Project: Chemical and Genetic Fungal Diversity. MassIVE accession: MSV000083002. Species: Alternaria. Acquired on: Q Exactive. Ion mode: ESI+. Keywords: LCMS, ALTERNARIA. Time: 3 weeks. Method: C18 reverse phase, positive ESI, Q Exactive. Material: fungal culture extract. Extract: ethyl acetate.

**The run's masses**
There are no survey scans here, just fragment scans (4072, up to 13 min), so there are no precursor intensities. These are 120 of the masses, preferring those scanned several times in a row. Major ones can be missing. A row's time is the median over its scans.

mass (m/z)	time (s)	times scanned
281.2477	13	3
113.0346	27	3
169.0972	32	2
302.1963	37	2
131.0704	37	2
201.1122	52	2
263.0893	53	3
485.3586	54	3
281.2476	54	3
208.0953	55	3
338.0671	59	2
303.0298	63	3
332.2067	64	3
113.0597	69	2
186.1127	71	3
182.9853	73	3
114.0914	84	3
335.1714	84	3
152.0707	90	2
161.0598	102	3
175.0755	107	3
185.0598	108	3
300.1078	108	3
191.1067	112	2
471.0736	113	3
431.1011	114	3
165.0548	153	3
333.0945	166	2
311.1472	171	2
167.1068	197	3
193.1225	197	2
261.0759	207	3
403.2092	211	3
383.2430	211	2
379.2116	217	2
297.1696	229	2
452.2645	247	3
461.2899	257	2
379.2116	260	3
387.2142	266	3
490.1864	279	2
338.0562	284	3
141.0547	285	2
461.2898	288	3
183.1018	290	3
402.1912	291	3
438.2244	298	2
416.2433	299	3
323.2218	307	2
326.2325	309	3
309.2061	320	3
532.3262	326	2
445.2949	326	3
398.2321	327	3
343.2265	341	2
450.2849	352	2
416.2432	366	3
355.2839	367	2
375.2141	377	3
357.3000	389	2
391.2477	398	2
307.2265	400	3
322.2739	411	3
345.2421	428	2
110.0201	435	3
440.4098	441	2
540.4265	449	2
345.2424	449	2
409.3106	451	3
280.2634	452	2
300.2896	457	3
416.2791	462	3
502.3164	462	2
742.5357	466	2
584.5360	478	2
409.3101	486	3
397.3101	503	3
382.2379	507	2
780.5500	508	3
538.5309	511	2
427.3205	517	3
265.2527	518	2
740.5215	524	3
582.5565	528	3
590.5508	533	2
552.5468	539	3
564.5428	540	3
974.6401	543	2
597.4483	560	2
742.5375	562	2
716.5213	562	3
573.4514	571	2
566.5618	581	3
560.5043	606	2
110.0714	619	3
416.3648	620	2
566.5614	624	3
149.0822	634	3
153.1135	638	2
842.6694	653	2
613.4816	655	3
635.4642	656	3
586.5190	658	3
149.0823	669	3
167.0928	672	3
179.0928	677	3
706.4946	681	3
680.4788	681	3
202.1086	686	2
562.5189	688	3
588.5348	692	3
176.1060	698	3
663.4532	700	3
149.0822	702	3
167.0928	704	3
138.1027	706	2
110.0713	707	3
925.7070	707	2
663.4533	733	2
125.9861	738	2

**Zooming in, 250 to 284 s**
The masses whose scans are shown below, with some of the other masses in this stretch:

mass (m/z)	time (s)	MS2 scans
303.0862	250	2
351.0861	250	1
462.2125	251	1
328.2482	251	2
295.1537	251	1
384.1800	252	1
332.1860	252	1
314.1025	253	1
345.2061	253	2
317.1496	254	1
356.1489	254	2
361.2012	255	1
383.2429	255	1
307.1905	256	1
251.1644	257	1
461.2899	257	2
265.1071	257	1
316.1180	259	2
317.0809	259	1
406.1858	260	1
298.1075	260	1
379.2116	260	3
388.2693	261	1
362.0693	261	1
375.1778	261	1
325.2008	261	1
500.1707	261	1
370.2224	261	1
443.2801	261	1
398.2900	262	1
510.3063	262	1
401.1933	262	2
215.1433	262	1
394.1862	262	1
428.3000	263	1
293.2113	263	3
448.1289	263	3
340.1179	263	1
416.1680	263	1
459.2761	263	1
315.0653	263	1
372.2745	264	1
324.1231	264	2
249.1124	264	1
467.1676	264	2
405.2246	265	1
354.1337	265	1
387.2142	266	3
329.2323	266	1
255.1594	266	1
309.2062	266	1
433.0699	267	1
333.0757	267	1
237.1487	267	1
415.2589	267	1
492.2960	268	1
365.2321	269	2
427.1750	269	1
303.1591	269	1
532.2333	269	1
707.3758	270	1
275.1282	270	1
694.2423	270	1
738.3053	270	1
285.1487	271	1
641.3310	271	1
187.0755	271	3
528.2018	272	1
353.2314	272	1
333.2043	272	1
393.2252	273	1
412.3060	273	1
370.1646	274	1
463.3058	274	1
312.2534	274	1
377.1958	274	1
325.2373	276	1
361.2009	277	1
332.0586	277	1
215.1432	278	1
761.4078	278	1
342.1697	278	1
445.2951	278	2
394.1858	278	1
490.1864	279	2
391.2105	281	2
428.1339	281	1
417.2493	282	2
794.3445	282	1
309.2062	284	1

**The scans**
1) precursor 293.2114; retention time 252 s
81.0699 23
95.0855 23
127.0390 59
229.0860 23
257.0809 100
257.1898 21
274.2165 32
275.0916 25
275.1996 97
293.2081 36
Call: The ion is C18H29O3+. Confidence 1.00.
Peaks:
81.0699 C6H9+
95.0855 C7H11+
127.0390 C6H7O3+
257.1898 C18H25O+ loss of 2 H2O
293.2081 precursor

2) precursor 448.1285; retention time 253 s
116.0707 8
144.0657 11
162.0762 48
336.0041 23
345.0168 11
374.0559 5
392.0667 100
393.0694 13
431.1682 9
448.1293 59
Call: Losses from the precursor: C4H8 to 392.0667. Low-mass fragments fit 162.0762 C6H12NO4+, 144.0657 C6H10NO3+, 116.0707 C5H10NO2+. Candidate ion formulas, none certain: C18H28NO8P2+, score 0.48. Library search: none.

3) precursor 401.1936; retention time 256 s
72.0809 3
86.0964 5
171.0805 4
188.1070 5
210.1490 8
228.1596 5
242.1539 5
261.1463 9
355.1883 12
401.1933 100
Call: Losses from the precursor: CH2O2 to 355.1883. Low-mass fragments fit 86.0964 C5H12N+, 72.0809 C4H10N+. Commonly read as 86.0964 (leucine or isoleucine immonium), though other structures fit. Formula: undetermined. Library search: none.

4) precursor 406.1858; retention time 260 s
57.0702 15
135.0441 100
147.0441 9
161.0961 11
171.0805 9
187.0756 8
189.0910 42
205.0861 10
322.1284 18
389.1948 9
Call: The ion is C21H28NO7+. Confidence 0.90.
Peaks:
57.0702 C4H9+
135.0441 C8H7O2+
147.0441 C9H7O2+
161.0961 C11H13O+
171.0805 C12H11O+
187.0756 C12H11O2+
189.0910 C12H13O2+
205.0861 C12H13O3+
322.1284 C16H20NO6+ loss of C5H8O

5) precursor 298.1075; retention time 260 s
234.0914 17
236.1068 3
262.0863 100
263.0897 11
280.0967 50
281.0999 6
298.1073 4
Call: C17H16NO4+; most likely C17H15NO4 as [M+H]+. No structure assigned. Confidence 0.90.
Peaks:
234.0914 C16H12NO+ loss of CH2O2 + H2O
262.0863 C17H12NO2+ loss of 2 H2O
280.0967 C17H14NO3+ loss of H2O
298.1073 precursor

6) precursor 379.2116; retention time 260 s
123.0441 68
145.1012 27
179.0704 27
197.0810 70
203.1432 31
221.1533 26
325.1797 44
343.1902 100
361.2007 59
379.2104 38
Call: C21H31O6+; most likely C21H30O6 as [M+H]+. No structure assigned. Confidence 0.94.
Peaks:
123.0441 C7H7O2+
145.1012 C11H13+
179.0704 C10H11O3+
197.0810 C10H13O4+
203.1432 C14H19O+
221.1533 C14H21O2+
325.1797 C21H25O3+ loss of 3 H2O
343.1902 C21H27O4+ loss of 2 H2O
361.2007 C21H29O5+ loss of H2O
379.2104 precursor

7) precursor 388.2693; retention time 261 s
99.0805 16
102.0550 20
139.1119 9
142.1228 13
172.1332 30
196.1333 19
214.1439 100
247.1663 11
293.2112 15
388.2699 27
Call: Ion formula probably C20H38NO6+. Confidence 0.78.
Peaks:
99.0805 C6H11O+
102.0550 C4H8NO2+
139.1119 C9H15O+
142.1228 C8H16NO+
172.1332 C9H18NO2+
196.1333 C11H18NO2+
214.1439 C11H20NO3+
293.2112 C18H29O3+
388.2699 precursor

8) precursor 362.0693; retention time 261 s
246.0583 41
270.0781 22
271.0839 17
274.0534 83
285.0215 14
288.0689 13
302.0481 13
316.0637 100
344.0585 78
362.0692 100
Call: Reads as iron adduct ion (FeC16H20NO5+). Confidence 0.55.

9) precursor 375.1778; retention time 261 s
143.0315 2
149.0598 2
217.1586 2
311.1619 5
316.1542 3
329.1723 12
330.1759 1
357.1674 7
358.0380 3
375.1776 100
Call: Ion formula probably C19H28NaO6+. Confidence 0.66.
Peaks:
143.0315 C4H8NaO4+
149.0598 C9H9O2+
217.1586 C15H21O+
311.1619 C18H24NaO3+ loss of CH2O2 + H2O
329.1723 C18H26NaO4+ loss of CH2O2
357.1674 C19H26NaO5+ loss of H2O
375.1776 precursor

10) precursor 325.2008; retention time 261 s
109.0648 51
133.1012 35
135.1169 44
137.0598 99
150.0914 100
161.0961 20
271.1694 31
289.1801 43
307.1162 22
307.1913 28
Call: C18H29O5+; most likely C18H28O5 as [M+H]+. No structure assigned. Confidence 0.79.
Peaks:
109.0648 C7H9O+
133.1012 C10H13+
135.1169 C10H15+
137.0598 C8H9O2+
161.0961 C11H13O+
271.1694 C18H23O2+ loss of 3 H2O
289.1801 C18H25O3+ loss of 2 H2O
307.1913 C18H27O4+ loss of H2O

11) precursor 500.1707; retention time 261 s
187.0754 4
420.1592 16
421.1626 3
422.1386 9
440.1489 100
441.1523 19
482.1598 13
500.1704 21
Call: Losses from the precursor: H2O to 482.1598, C2H4O2 to 440.1489. Formula: undetermined. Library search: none.

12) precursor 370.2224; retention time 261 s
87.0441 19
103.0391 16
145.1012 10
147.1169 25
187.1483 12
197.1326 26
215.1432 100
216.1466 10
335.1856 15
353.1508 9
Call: Ion formula probably C19H32NO6+. Confidence 0.56.
Peaks:
87.0441 C4H7O2+
103.0391 C4H7O3+
145.1012 C11H13+
147.1169 C11H15+
187.1483 C14H19+
197.1326 C15H17+
335.1856 C19H27O5+ loss of H2O + NH3

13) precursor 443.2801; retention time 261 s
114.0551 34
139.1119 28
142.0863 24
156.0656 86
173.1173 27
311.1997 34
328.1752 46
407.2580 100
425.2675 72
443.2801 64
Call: Ion formula probably C27H39O5+. This scan alone may not settle the call. Confidence 0.88.
Peaks:
139.1119 C9H15O+
173.1173 C9H17O3+
311.1997 C21H27O2+
407.2580 C27H35O3+ loss of 2 H2O
425.2675 C27H37O4+ loss of H2O
443.2801 precursor

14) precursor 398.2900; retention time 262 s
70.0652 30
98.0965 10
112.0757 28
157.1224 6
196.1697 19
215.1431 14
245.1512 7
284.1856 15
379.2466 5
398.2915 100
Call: Ion formula probably C22H40NO5+. Confidence 0.81.
Peaks:
70.0652 C4H8N+
98.0965 C6H12N+
112.0757 C6H10NO+
157.1224 C9H17O2+
196.1697 C12H22NO+
215.1431 C15H19O+
284.1856 C15H26NO4+
398.2915 precursor

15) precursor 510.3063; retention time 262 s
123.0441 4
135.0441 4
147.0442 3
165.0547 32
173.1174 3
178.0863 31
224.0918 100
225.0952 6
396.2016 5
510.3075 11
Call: Candidate ion formulas, none certain: C27H44NO8+, score 0.80. Under C27H44NO8+: fragments: 396.2016 C20H30NO7+, 224.0918 C11H14NO4+, 178.0863 C10H12NO2+, 165.0547 C9H9O3+. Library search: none.

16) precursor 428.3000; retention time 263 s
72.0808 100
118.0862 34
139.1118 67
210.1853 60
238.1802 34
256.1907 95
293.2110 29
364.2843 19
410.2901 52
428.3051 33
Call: C23H42NO6+; most likely C23H41NO6 as [M+H]+. No structure assigned. Confidence 0.91. Class: Carboxylic acids and derivatives.
Peaks:
72.0808 C4H10N+
118.0862 C5H12NO2+
139.1118 C9H15O+
210.1853 C13H24NO+
238.1802 C14H24NO2+
256.1907 C14H26NO3+
293.2110 C18H29O3+
364.2843 C22H38NO3+ loss of CH2O2 + H2O
410.2901 C23H40NO5+ loss of H2O
428.3051 precursor

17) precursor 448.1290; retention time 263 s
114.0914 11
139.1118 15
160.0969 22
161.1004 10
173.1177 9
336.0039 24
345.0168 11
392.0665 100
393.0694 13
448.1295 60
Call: Losses from the precursor: C4H8 to 392.0665. Low-mass fragments fit 173.1177 C9H17O3+, 160.0969 C7H14NO3+, 139.1118 C9H15O+, 114.0914 C6H12NO+. Formula: undetermined. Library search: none.

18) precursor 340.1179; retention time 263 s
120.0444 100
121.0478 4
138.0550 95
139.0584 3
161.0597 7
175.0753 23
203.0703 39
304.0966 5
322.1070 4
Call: C19H18NO5+; most likely C19H17NO5 as [M+H]+. No structure assigned. Confidence 0.94.
Peaks:
120.0444 C7H6NO+
138.0550 C7H8NO2+
161.0597 C10H9O2+
175.0753 C11H11O2+
203.0703 C12H11O3+
304.0966 C19H14NO3+ loss of 2 H2O
322.1070 C19H16NO4+ loss of H2O

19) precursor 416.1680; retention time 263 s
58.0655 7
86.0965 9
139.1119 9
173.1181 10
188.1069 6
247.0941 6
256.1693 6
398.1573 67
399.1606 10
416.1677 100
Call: Ion formula probably C20H27NNaO7+. Confidence 0.57.
Peaks:
58.0655 C3H8N+
86.0965 C5H12N+
139.1119 C9H15O+
173.1181 C9H17O3+
188.1069 C12H14NO+
247.0941 C12H16NaO4+
256.1693 C17H22NO+
398.1573 C20H25NNaO6+ loss of H2O
416.1677 precursor

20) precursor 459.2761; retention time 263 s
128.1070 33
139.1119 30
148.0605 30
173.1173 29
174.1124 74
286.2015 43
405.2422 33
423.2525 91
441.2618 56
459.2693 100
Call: Low-mass fragments fit 174.1124 C8H16NO3+, 173.1173 C9H17O3+, 148.0605 C5H10NO4+, 139.1119 C9H15O+, 128.1070 C7H14NO+. Formula: undetermined. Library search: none.

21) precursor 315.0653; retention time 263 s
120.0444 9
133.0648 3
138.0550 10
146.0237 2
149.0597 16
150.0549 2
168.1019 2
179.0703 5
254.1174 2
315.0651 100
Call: The ion is C20H11O4+. Another ion of the same compound would help confirm this.

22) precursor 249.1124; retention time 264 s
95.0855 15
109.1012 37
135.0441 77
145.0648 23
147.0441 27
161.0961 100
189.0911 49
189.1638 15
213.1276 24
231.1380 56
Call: C14H17O4+; most likely C14H16O4 as [M+H]+. No structure assigned. Confidence 0.84.
Peaks:
95.0855 C7H11+
109.1012 C8H13+
135.0441 C8H7O2+
145.0648 C10H9O+
147.0441 C9H7O2+
161.0961 C11H13O+ loss of C3H4O3
189.0911 C12H13O2+ loss of C2H4O2

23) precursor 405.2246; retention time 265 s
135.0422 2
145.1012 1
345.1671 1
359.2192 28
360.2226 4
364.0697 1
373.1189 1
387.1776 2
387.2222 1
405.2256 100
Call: Ion formula probably C21H34NaO6+. Confidence 0.89.
Peaks:
135.0422 C6H8NaO2+
345.1671 C18H26NaO5+ loss of C3H8O
359.2192 C20H32NaO4+ loss of CH2O2
405.2256 precursor

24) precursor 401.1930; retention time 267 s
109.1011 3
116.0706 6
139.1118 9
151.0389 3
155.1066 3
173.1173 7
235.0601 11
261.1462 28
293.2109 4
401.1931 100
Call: Elutes with scan 6, and together they fit one molecule, C21H30O6, as [M+H]+ there and [M+Na]+ here. The ion is then C21H30NaO6+.
Peaks:
109.1011 C8H13+
139.1118 C9H15O+
151.0389 C8H7O3+
155.1066 C9H15O2+
173.1173 C9H17O3+
235.0601 C12H11O5+
261.1462 C14H22NaO3+
293.2109 C18H29O3+
401.1931 precursor

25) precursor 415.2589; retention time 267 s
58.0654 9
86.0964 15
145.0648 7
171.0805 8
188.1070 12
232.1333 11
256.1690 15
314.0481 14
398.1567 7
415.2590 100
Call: Ion formula probably C24H35N2O4+. Another ion of the same compound would help confirm this. Confidence 0.50.
Peaks:
58.0654 C3H8N+
86.0964 C5H12N+
145.0648 C10H9O+
171.0805 C12H11O+
188.1070 C12H14NO+
232.1333 C14H18NO2+
256.1690 C17H22NO+
415.2590 precursor

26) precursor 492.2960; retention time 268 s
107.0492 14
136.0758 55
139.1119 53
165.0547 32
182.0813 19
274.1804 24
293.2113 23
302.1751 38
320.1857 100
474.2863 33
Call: The ion is C27H42NO7+. Confidence 0.98. Class: Carboxylic acids and derivatives.
Peaks:
107.0492 C7H7O+
136.0758 C8H10NO+
139.1119 C9H15O+
165.0547 C9H9O3+
182.0813 C9H12NO3+
274.1804 C17H24NO2+
293.2113 C18H29O3+
302.1751 C18H24NO3+
320.1857 C18H26NO4+
474.2863 C27H40NO6+ loss of H2O

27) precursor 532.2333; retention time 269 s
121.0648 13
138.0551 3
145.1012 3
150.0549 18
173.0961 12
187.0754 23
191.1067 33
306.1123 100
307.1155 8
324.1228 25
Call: Ion formula probably C31H34NO7+. Another ion of the same compound would help confirm this. Confidence 0.52.
Peaks:
121.0648 C8H9O+
150.0549 C8H8NO2+
173.0961 C12H13O+
187.0754 C12H11O2+
191.1067 C12H15O2+
306.1123 C19H16NO3+
324.1228 C19H18NO4+

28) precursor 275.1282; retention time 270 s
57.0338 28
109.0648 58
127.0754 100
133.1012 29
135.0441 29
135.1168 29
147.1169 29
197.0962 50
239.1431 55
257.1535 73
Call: Ion formula probably C16H19O4+. Confidence 0.81.
Peaks:
57.0338 C3H5O+
109.0648 C7H9O+
127.0754 C7H11O2+
133.1012 C10H13+
135.0441 C8H7O2+
135.1168 C10H15+
147.1169 C11H15+
197.0962 C14H13O+ loss of C2H6O3

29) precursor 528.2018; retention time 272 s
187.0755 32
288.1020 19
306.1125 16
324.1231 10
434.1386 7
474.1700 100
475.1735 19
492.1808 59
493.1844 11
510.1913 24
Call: Losses from the precursor: H2O to 510.1913, 2 H2O to 492.1808, 3 H2O to 474.1700. Formula: undetermined. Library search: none.

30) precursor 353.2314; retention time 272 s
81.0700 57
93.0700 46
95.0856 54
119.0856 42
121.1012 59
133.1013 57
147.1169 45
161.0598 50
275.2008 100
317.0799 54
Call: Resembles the [M+H-H2O]+ spectrum of FA 18:2;O3 (m/z 311.2217); the precursor differs by +C2H2O. Ion formula C20H33O5+. Reads as an acetyl group added. The formula is firmer than the structure.
Peaks:
81.0700 C6H9+
93.0700 C7H9+
95.0856 C7H11+
119.0856 C9H11+
133.1013 C10H13+
147.1169 C11H15+
275.2008 C18H27O2+ loss of C2H6O3

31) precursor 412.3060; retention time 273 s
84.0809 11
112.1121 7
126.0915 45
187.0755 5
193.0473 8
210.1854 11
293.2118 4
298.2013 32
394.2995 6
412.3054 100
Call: Ion formula probably C23H42NO5+. Confidence 0.76.
Peaks:
84.0809 C5H10N+
112.1121 C7H14N+
126.0915 C7H12NO+
187.0755 C12H11O2+
210.1854 C13H24NO+
293.2118 C18H29O3+
298.2013 C16H28NO4+
412.3054 precursor

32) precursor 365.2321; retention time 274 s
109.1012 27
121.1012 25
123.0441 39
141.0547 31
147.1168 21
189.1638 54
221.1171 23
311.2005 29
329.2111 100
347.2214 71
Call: The ion is C21H33O5+. Confidence 1.00.
Peaks:
109.1012 C8H13+
123.0441 C7H7O2+
141.0547 C7H9O3+
147.1168 C11H15+
189.1638 C14H21+
221.1171 C13H17O3+
311.2005 C21H27O2+ loss of 3 H2O
329.2111 C21H29O3+ loss of 2 H2O
347.2214 C21H31O4+ loss of H2O

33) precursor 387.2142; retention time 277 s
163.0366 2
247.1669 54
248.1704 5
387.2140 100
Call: C21H32NaO5+; most likely C21H32O5 as [M+Na]+. No structure assigned. This scan alone may not settle the call. Confidence 0.86.
Peaks:
247.1669 C14H24NaO2+
387.2140 precursor
Possible structures for C21H32O5 [M+Na]+ (probability):
Talarolutin B, CC1CC(=O)C2=C(O1)OC1(C)CCC3C(C)(C)C(O)CC(O)C3(C)C1C2: 17%
Tricycloalternarene E, CC(CO)CCCC(C)C1=CCC2(C)OC3=C(CC12O)C(=O)C(O)CC3: 4%
Tricycloalternarene 6b, CC(CCC(O)C(C)(C)O)C1=CCC2(C)OC3=C(CC12)C(=O)C(O)CC3: 3%
Tricycloalternarene 6a, CC(CCC(O)C(C)(C)O)C1=CCC2(C)OC3=C(CC12)C(=O)CCC3O: 3%
not listed: 73%

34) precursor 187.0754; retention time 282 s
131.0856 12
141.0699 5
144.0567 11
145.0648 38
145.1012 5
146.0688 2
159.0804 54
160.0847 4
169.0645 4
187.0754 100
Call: The ion is C12H11O2+. Possibly formed in the source. Confidence 1.00.
Peaks:
131.0856 C10H11+ loss of C2O2
141.0699 C11H9+ loss of CH2O2
144.0567 C10H8O+•
145.0648 C10H9O+ loss of C2H2O
159.0804 C11H11O+ loss of CO
169.0645 C12H9O+ loss of H2O
187.0754 precursor

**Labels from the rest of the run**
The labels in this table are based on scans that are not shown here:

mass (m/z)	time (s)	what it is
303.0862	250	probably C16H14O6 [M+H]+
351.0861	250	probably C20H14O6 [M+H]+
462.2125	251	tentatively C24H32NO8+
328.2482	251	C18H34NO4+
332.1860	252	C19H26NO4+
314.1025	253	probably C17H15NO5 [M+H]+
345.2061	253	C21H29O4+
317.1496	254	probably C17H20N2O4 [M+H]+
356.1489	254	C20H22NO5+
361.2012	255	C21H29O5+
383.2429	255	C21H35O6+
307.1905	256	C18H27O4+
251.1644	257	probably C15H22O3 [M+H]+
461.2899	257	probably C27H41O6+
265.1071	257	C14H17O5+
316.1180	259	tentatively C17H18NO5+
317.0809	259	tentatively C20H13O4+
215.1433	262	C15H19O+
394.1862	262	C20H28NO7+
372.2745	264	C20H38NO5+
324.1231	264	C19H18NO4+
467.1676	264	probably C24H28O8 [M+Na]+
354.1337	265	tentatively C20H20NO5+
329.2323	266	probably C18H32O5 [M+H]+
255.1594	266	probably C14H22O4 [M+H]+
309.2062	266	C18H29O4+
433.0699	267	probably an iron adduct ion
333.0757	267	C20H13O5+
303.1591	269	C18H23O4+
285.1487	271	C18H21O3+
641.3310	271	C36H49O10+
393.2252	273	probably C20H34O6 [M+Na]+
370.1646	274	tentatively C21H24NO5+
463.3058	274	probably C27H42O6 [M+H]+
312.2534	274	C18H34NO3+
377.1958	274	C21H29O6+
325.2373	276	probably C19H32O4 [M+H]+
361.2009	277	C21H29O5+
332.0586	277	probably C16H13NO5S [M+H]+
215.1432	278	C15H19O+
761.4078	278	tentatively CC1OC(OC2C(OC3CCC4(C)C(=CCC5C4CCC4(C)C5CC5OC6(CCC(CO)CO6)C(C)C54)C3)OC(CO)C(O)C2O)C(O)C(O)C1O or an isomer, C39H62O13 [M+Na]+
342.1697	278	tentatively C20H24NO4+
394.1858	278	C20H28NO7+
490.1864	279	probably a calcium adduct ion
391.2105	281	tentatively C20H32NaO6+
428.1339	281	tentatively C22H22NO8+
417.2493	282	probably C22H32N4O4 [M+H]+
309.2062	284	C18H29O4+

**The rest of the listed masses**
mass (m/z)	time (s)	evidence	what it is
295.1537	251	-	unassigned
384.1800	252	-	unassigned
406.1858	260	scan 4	C21H28NO7+
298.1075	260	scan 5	probably C17H15NO4 [M+H]+
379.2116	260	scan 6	probably C21H30O6 [M+H]+
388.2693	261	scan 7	tentatively C20H38NO6+
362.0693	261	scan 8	probably an iron adduct ion
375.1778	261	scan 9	tentatively C19H28NaO6+
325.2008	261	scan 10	probably C18H28O5 [M+H]+
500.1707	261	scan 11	unassigned
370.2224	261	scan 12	tentatively C19H32NO6+
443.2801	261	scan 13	tentatively C27H39O5+
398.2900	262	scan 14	tentatively C22H40NO5+
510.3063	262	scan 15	unassigned
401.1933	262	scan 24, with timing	probably [M+Na]+ of the molecule that gives 379.2116 (C21H30O6)
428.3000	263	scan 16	probably C23H41NO6 [M+H]+
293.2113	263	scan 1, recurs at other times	C18H29O3+ (perhaps background, or a peak's tail)
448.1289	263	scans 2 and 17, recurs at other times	unassigned (perhaps background, or a peak's tail)
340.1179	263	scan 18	probably C19H17NO5 [M+H]+
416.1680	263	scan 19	tentatively C20H27NNaO7+
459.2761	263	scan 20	unassigned
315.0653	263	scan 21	probably C20H11O4+
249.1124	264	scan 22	probably C14H16O4 [M+H]+
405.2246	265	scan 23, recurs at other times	tentatively C21H34NaO6+ (perhaps background, or a peak's tail)
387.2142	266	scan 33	probably C21H32O5 [M+Na]+
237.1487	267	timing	probably [M+H-H2O]+ of the molecule that gives 255.1594 (C14H22O4)
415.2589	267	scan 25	tentatively C24H35N2O4+
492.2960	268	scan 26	C27H42NO7+
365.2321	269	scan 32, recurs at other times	C21H33O5+ (perhaps background, or a peak's tail)
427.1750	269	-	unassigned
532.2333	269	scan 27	tentatively C31H34NO7+
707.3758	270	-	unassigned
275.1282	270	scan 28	tentatively C16H19O4+
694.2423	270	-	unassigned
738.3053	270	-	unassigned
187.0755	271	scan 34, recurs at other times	C12H11O2+ (perhaps background, or a peak's tail)
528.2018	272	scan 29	unassigned
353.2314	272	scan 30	C20H33O5+
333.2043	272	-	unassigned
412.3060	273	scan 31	tentatively C23H42NO5+
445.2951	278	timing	probably [M+H-H2O]+ of the molecule that gives 463.3058 (C27H42O6)
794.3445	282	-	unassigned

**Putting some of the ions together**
- At 260 s, 2 masses probably come from one molecule, C21H30O6: 379.2116 [M+H]+ and 401.1933 [M+Na]+.
- At 266 s, 2 masses probably come from one molecule, C14H22O4: 255.1594 [M+H]+ and 237.1487 [M+H-H2O]+.
- At 274 s, 2 masses probably come from one molecule, C27H42O6: 463.3058 [M+H]+ and 445.2951 [M+H-H2O]+.